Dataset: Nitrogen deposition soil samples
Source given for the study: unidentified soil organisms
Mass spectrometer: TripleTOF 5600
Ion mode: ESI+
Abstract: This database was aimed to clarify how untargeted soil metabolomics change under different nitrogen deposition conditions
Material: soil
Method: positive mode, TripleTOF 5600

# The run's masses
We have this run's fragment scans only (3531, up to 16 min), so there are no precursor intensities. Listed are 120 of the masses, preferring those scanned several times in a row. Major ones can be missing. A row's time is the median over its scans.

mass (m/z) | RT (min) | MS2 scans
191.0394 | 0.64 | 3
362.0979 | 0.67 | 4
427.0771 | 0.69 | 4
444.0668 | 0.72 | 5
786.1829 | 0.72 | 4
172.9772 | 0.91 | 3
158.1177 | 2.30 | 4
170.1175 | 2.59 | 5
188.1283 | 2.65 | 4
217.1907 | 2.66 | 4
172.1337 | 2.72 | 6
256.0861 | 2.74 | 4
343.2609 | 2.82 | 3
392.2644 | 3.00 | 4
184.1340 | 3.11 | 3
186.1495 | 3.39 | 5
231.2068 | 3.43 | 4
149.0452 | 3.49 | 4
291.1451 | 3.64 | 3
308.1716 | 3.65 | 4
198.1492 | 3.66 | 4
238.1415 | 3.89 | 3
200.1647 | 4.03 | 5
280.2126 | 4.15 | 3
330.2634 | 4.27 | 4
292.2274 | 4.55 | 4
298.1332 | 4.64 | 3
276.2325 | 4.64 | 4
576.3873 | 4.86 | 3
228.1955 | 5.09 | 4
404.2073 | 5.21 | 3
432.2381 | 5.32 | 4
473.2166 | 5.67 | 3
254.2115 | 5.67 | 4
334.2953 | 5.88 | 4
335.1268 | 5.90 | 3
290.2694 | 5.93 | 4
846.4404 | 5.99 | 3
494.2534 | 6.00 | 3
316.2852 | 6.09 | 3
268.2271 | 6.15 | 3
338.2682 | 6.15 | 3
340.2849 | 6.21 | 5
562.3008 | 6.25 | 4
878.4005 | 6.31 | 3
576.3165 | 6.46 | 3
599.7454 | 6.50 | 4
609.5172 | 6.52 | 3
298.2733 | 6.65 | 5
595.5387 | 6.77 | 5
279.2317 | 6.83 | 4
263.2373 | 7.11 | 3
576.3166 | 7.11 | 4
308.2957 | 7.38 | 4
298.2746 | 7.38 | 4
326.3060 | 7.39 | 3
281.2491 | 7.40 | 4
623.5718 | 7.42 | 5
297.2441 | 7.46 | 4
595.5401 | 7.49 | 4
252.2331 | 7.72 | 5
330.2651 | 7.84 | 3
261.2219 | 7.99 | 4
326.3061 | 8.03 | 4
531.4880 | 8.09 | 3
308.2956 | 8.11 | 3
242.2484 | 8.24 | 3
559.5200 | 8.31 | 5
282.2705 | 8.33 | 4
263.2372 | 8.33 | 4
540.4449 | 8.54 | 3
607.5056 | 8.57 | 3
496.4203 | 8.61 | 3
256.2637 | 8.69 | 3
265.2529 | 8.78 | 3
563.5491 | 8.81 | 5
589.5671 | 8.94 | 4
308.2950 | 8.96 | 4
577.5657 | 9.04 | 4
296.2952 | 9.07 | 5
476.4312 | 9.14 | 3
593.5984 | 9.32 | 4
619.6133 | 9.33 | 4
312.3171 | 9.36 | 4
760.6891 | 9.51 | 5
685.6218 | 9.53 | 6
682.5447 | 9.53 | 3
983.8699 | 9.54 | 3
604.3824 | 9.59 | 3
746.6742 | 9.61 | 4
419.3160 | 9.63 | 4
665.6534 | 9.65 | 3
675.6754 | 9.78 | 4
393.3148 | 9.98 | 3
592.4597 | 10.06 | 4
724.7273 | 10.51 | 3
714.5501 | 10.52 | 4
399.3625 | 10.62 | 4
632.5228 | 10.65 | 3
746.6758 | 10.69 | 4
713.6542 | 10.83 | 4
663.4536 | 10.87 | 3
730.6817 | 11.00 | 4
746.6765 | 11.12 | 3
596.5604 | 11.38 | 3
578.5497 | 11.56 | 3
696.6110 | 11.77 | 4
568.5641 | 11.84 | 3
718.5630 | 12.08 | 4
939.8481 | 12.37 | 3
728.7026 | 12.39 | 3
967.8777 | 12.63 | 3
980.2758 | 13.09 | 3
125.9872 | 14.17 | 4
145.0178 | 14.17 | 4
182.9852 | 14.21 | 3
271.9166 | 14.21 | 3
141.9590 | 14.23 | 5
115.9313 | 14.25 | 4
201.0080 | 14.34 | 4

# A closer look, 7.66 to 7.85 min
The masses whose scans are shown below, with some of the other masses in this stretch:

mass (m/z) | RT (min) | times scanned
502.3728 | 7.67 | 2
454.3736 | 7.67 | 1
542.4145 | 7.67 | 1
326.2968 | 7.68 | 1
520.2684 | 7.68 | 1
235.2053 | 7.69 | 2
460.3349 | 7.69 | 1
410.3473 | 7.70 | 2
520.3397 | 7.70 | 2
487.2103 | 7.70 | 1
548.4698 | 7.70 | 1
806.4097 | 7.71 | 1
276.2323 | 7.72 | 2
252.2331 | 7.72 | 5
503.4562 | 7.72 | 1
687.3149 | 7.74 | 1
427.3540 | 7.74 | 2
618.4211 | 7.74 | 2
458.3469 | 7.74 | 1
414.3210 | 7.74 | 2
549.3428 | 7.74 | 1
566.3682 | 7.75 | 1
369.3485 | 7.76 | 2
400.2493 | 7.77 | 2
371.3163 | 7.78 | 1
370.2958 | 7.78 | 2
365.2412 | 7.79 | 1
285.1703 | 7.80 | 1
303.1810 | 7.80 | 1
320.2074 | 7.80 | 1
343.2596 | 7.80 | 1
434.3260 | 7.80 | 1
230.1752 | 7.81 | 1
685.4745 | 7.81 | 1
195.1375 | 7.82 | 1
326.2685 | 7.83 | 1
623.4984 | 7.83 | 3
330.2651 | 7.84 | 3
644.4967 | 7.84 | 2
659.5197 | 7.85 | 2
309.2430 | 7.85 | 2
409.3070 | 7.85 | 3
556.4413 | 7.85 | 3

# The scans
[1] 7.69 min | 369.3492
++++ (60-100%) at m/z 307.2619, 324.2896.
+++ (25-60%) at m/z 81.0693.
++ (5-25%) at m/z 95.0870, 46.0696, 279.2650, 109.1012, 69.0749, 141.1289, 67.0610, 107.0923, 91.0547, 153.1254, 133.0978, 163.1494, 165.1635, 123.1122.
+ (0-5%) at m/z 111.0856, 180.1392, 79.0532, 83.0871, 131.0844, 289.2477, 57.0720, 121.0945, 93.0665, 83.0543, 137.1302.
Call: Low-mass fragments fit 163.1494 C12H19+, 141.1289 C9H17O+, 109.1012 C8H13+, 95.0870 C7H11+, 91.0547 C7H7+. Candidate ion formulas, none certain: C22H45N2O2+, score 0.21.

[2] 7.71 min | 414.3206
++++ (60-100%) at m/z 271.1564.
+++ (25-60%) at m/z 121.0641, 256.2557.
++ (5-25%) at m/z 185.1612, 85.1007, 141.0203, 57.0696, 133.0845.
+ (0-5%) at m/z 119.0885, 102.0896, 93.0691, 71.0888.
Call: Tentative composition C23H44NO5+. Estimated probability 0.73.
Fragment ions:
- 57.0696 C4H9+
- 85.1007 C6H13+
- 121.0641 C8H9O+
- 271.1564 C14H23O5+

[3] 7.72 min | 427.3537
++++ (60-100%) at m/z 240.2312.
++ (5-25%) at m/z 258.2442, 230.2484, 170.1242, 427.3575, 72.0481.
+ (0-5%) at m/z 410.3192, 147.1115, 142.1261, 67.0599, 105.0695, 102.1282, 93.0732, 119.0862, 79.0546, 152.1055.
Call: Tentative composition C24H47N2O4+. Estimated probability 0.78.
Fragment ions:
- 230.2484 C14H32NO+
- 240.2312 C15H30NO+
- 258.2442 C15H32NO2+
- 427.3575 C24H47N2O4+ precursor

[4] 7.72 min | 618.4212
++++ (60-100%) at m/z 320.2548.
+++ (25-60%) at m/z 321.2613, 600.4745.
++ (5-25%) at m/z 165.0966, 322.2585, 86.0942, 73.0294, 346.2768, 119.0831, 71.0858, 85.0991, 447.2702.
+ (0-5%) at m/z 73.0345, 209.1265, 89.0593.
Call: Low-mass fragments fit 73.0294 C3H5O2+, 71.0858 C5H11+.

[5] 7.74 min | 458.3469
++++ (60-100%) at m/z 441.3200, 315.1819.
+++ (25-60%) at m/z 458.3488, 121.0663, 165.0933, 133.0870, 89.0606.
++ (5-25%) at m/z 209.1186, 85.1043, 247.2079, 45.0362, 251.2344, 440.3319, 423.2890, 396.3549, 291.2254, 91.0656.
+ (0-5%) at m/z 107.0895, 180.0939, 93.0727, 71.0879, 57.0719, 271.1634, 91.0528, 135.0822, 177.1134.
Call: Ion C25H48NO6+, likely [M+NH4]+ of C25H44O6; structure open. Estimated probability 0.96.
Structure candidates for C25H44O6 [M+NH4]+, most likely first:
- CCCCCCC(C)(C)c1ccc(OCCOCCOCCOCCOCCO)cc1, p=0.50
- CCCCCCCCCc1ccc(OCCOCCOCCOCCOCCO)cc1, p=0.06
- CCC(C)CCC(CC)c1ccc(OCCOCCOCCOCCOCCO)cc1, p=0.04
- CCCCCC(C)(CC)c1ccc(OCCOCCOCCOCCOCCO)cc1, p=0.04
- other, p=0.36
Fragment ions:
- 121.0663 C8H9O+
- 209.1186 C12H17O3+
- 247.2079 C17H27O+
- 315.1819 C16H27O6+
- 441.3200 C25H45O6+ (loss of NH3)
- 458.3488 C25H48NO6+ precursor

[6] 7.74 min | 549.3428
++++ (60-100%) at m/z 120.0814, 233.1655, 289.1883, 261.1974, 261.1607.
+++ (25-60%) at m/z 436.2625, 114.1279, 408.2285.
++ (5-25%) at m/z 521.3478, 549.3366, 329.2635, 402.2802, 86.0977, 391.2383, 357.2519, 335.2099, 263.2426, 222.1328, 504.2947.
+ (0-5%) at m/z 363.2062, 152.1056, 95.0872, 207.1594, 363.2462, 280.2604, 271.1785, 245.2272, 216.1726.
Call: Ion C32H45N4O4+, likely [M+H]+ of C32H44N4O4; structure open. Estimated probability 0.93. Likely class: Carboxylic acids and derivatives.
Fragment ions:
- 86.0977 C5H12N+
- 114.1279 C7H16N+
- 120.0814 C8H10N+
- 233.1655 C14H21N2O+
- 261.1607 C15H21N2O2+
- 261.1974 C16H25N2O+
- 289.1883 C12H25N4O4+
- 391.2383 C25H31N2O2+
- 402.2802 C28H36NO+
- 408.2285 C24H30N3O3+
- 521.3478 C31H45N4O3+ (loss of CO)

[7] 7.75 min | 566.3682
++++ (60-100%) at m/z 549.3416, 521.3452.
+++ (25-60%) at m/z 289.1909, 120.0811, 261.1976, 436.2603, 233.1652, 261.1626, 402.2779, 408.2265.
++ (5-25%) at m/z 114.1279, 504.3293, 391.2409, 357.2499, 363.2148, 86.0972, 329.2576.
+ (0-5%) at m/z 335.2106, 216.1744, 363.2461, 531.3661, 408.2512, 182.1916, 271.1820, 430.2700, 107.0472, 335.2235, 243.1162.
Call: Elutes with scan 6, and the two masses fit one molecule, C32H44N4O4, as [M+H]+ there and [M+NH4]+ here. So this ion is probably C32H48N5O4+.
Fragment ions:
- 86.0972 C5H12N+
- 114.1279 C7H16N+
- 120.0811 C8H10N+
- 216.1744 C15H22N+
- 233.1652 C14H21N2O+
- 261.1626 C20H21+
- 261.1976 C16H25N2O+
- 289.1909 C17H25N2O2+
- 357.2499 C17H33N4O4+
- 363.2148 C19H29N3O4+•
- 363.2461 C24H31N2O+
- 408.2265 C24H30N3O3+
- 436.2603 C26H34N3O3+
- 549.3416 C32H45N4O4+ (loss of NH3)

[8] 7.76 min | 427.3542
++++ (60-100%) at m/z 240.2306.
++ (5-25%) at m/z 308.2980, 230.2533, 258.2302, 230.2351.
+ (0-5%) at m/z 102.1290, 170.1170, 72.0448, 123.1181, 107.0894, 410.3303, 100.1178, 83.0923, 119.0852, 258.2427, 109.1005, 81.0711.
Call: Tentative composition C24H47N2O4+.

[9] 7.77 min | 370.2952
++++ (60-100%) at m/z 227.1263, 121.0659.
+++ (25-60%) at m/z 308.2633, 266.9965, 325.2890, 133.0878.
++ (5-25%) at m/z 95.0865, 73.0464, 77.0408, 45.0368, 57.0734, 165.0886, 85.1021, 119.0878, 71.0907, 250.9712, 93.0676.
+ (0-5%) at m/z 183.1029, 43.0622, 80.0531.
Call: Ion formula C21H40NO4+; adduct and structure open. This scan alone may not settle the call.

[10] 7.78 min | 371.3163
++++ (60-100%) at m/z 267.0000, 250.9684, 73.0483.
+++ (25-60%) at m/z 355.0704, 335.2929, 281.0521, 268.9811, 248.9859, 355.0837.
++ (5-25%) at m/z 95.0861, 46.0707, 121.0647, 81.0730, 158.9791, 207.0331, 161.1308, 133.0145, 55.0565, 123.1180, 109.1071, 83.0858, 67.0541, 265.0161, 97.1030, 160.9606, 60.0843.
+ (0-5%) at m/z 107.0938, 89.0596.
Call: Low-mass fragments fit 123.1180 C9H15+, 95.0861 C7H11+, 83.0858 C6H11+, 67.0541 C5H7+.

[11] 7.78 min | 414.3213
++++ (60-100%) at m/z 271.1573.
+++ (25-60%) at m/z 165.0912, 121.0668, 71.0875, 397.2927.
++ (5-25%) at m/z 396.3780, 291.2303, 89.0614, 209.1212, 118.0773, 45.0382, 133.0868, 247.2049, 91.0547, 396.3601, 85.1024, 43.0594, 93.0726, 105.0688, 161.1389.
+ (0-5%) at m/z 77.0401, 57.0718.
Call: Tentative composition C23H44NO5+. This scan alone may not settle the call. Some main peaks are unassigned, so the spectrum may be mixed.

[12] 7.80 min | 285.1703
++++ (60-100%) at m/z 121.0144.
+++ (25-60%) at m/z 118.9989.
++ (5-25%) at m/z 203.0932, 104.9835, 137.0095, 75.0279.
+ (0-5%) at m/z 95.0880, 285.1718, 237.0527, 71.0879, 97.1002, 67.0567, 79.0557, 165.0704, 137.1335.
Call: Candidate ion formulas, none certain: C15H25O5+, score 0.69. The first would be C15H24O5 as [M+H]+. Under C15H25O5+: assigned product ions: 203.0932 C9H15O5+, 121.0144 C3H5O5+, 118.9989 C3H3O5+.

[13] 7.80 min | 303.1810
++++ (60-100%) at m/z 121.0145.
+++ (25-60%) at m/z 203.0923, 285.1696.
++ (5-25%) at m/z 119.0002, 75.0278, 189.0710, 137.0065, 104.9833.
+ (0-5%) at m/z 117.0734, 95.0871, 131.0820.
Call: Neutral losses: H2O to 285.1696. Candidate ion formulas, none certain: C16H23N4O2+, score 0.22.

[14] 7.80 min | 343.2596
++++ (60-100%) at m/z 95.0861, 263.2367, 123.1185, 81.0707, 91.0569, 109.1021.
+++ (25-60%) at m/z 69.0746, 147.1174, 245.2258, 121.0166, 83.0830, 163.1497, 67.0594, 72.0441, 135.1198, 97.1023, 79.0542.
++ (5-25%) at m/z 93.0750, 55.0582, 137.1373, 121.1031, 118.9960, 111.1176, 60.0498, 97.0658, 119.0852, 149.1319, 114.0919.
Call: Tentative composition C18H35N2O4+.

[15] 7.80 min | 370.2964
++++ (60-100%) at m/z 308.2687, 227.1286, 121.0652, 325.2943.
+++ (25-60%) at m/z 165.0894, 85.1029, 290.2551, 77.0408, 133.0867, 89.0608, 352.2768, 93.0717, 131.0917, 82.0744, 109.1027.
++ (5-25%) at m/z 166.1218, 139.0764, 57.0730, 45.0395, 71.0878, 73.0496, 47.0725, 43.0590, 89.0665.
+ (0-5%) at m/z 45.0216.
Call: Ion formula C21H40NO4+; adduct and structure open. This scan alone may not settle the call.

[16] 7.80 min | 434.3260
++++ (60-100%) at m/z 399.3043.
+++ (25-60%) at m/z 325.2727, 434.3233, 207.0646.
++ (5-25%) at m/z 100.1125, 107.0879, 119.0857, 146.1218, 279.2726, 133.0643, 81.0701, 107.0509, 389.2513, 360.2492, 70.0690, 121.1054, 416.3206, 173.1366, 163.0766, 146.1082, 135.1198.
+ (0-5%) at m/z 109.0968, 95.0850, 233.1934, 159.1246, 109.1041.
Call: Tentative composition C26H44NO4+. Some main peaks are unassigned, so the spectrum may be mixed.

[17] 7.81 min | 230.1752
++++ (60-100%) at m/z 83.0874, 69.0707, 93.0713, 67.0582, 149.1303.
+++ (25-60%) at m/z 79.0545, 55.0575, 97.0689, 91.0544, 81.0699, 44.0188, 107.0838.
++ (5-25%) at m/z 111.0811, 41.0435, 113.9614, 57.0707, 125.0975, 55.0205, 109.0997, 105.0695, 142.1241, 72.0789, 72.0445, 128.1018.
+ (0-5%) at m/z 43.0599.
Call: Ion formula C12H24NO3+; adduct and structure open. This scan alone may not settle the call. Some main peaks are unassigned, so the spectrum may be mixed.

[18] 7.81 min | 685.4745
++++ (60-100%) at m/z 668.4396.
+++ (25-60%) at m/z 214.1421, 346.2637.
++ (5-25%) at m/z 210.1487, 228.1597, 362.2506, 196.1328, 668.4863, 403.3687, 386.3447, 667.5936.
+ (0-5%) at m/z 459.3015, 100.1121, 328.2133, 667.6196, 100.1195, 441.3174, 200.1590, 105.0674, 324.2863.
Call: Ion C35H65N4O9+, likely [M+NH4]+ of C35H61N3O9; structure open. Estimated probability 0.85.
Structure candidates for C35H61N3O9 [M+NH4]+, most likely first:
- CCC(C)C1C(=O)OC(C(C)C)C(=O)N(C)C(CC(C)C)C(=O)OC(C(C)C)C(=O)N(C)C(C(C)C)C(=O)OC(C(C)C)C(=O)N1C, p=0.06
- Enniatin A1, CCC(C)C1C(=O)OC(C(C)C)C(=O)N(C)C(C(C)CC)C(=O)OC(C(C)C)C(=O)N(C)C(C(C)C)C(=O)OC(C(C)C)C(=O)N1C, p=0.06
- CCC(C)C1OC(=O)C(C(C)C)N(C)C(=O)C(C(C)C)OC(=O)C(C(C)C)N(C)C(=O)C(C(C)C)OC(=O)C(CC(C)C)N(C)C1=O, p=0.04
- other, p=0.84
Fragment ions:
- 100.1121 C6H14N+
- 196.1328 C11H18NO2+
- 210.1487 C12H20NO2+
- 228.1597 C12H22NO3+
- 362.2506 C25H32NO+
- 386.3447 C26H44NO+
- 403.3687 C26H47N2O+
- 459.3015 C18H43N4O9+

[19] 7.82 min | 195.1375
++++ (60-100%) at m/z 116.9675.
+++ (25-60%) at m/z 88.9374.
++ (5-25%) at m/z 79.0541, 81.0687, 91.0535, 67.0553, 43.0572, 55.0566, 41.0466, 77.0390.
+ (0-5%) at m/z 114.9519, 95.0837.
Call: Tentative composition C12H19O2+. The call may need more than this one scan. Some main peaks are unassigned, so the spectrum may be mixed.

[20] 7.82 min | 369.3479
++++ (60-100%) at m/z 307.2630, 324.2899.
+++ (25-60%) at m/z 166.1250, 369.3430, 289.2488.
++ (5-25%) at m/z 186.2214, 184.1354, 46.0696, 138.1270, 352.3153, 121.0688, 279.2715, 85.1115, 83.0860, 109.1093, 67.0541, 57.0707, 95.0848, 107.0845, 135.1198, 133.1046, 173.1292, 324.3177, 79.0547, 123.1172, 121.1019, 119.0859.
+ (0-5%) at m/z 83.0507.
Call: Neutral losses: C2H7N to 324.2899. Low-mass fragments fit 123.1172 C9H15+, 121.1019 C9H13+, 119.0859 C9H11+, 83.0860 C6H11+, 79.0547 C6H7+, 67.0541 C5H7+, 57.0707 C4H9+.

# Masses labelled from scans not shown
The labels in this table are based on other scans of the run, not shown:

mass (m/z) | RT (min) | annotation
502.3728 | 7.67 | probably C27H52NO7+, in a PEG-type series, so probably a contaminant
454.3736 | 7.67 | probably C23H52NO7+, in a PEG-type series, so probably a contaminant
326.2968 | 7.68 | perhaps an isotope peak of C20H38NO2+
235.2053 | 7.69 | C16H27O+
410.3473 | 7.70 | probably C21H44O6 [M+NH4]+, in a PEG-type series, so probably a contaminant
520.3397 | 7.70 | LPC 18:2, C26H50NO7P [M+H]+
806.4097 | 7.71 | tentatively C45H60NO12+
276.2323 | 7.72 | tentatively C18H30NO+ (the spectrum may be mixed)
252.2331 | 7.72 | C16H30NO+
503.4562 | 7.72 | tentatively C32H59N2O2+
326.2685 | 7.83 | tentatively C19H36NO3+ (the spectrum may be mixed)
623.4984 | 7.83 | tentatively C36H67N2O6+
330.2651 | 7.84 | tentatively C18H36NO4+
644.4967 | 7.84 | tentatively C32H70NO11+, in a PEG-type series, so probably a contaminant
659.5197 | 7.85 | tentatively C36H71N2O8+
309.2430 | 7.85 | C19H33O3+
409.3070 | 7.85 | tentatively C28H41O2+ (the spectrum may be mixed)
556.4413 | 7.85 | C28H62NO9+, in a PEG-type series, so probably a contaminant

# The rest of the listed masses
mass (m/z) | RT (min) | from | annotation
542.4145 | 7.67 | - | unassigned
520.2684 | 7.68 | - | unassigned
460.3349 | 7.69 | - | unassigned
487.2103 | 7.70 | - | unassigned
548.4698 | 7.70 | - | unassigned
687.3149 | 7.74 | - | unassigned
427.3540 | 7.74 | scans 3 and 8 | tentatively C24H47N2O4+
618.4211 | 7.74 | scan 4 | unassigned
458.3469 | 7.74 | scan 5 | probably C25H44O6 [M+NH4]+, in a PEG-type series, so probably a contaminant
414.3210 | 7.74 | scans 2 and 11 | tentatively C23H44NO5+, in a PEG-type series, so probably a contaminant
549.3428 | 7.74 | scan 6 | probably C32H44N4O4 [M+H]+
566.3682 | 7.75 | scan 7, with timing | probably [M+NH4]+ of the molecule that gives 549.3428 (C32H44N4O4)
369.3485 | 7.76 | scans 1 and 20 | unassigned
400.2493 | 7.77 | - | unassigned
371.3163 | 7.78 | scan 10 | unassigned
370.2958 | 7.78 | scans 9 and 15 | probably C21H40NO4+, in a PEG-type series, so probably a contaminant
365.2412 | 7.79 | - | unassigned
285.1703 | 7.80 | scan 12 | unassigned
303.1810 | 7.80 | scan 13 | unassigned
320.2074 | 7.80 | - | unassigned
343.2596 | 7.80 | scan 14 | tentatively C18H35N2O4+
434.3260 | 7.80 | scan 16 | tentatively C26H44NO4+ (the spectrum may be mixed)
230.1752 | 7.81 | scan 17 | probably C12H24NO3+ (the spectrum may be mixed)
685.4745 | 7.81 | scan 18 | probably C35H61N3O9 [M+NH4]+
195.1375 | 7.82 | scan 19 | tentatively C12H19O2+ (the spectrum may be mixed)

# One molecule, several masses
- At 7.74 min, 2 masses probably come from one molecule, C32H44N4O4: 549.3428 [M+H]+ and 566.3682 [M+NH4]+.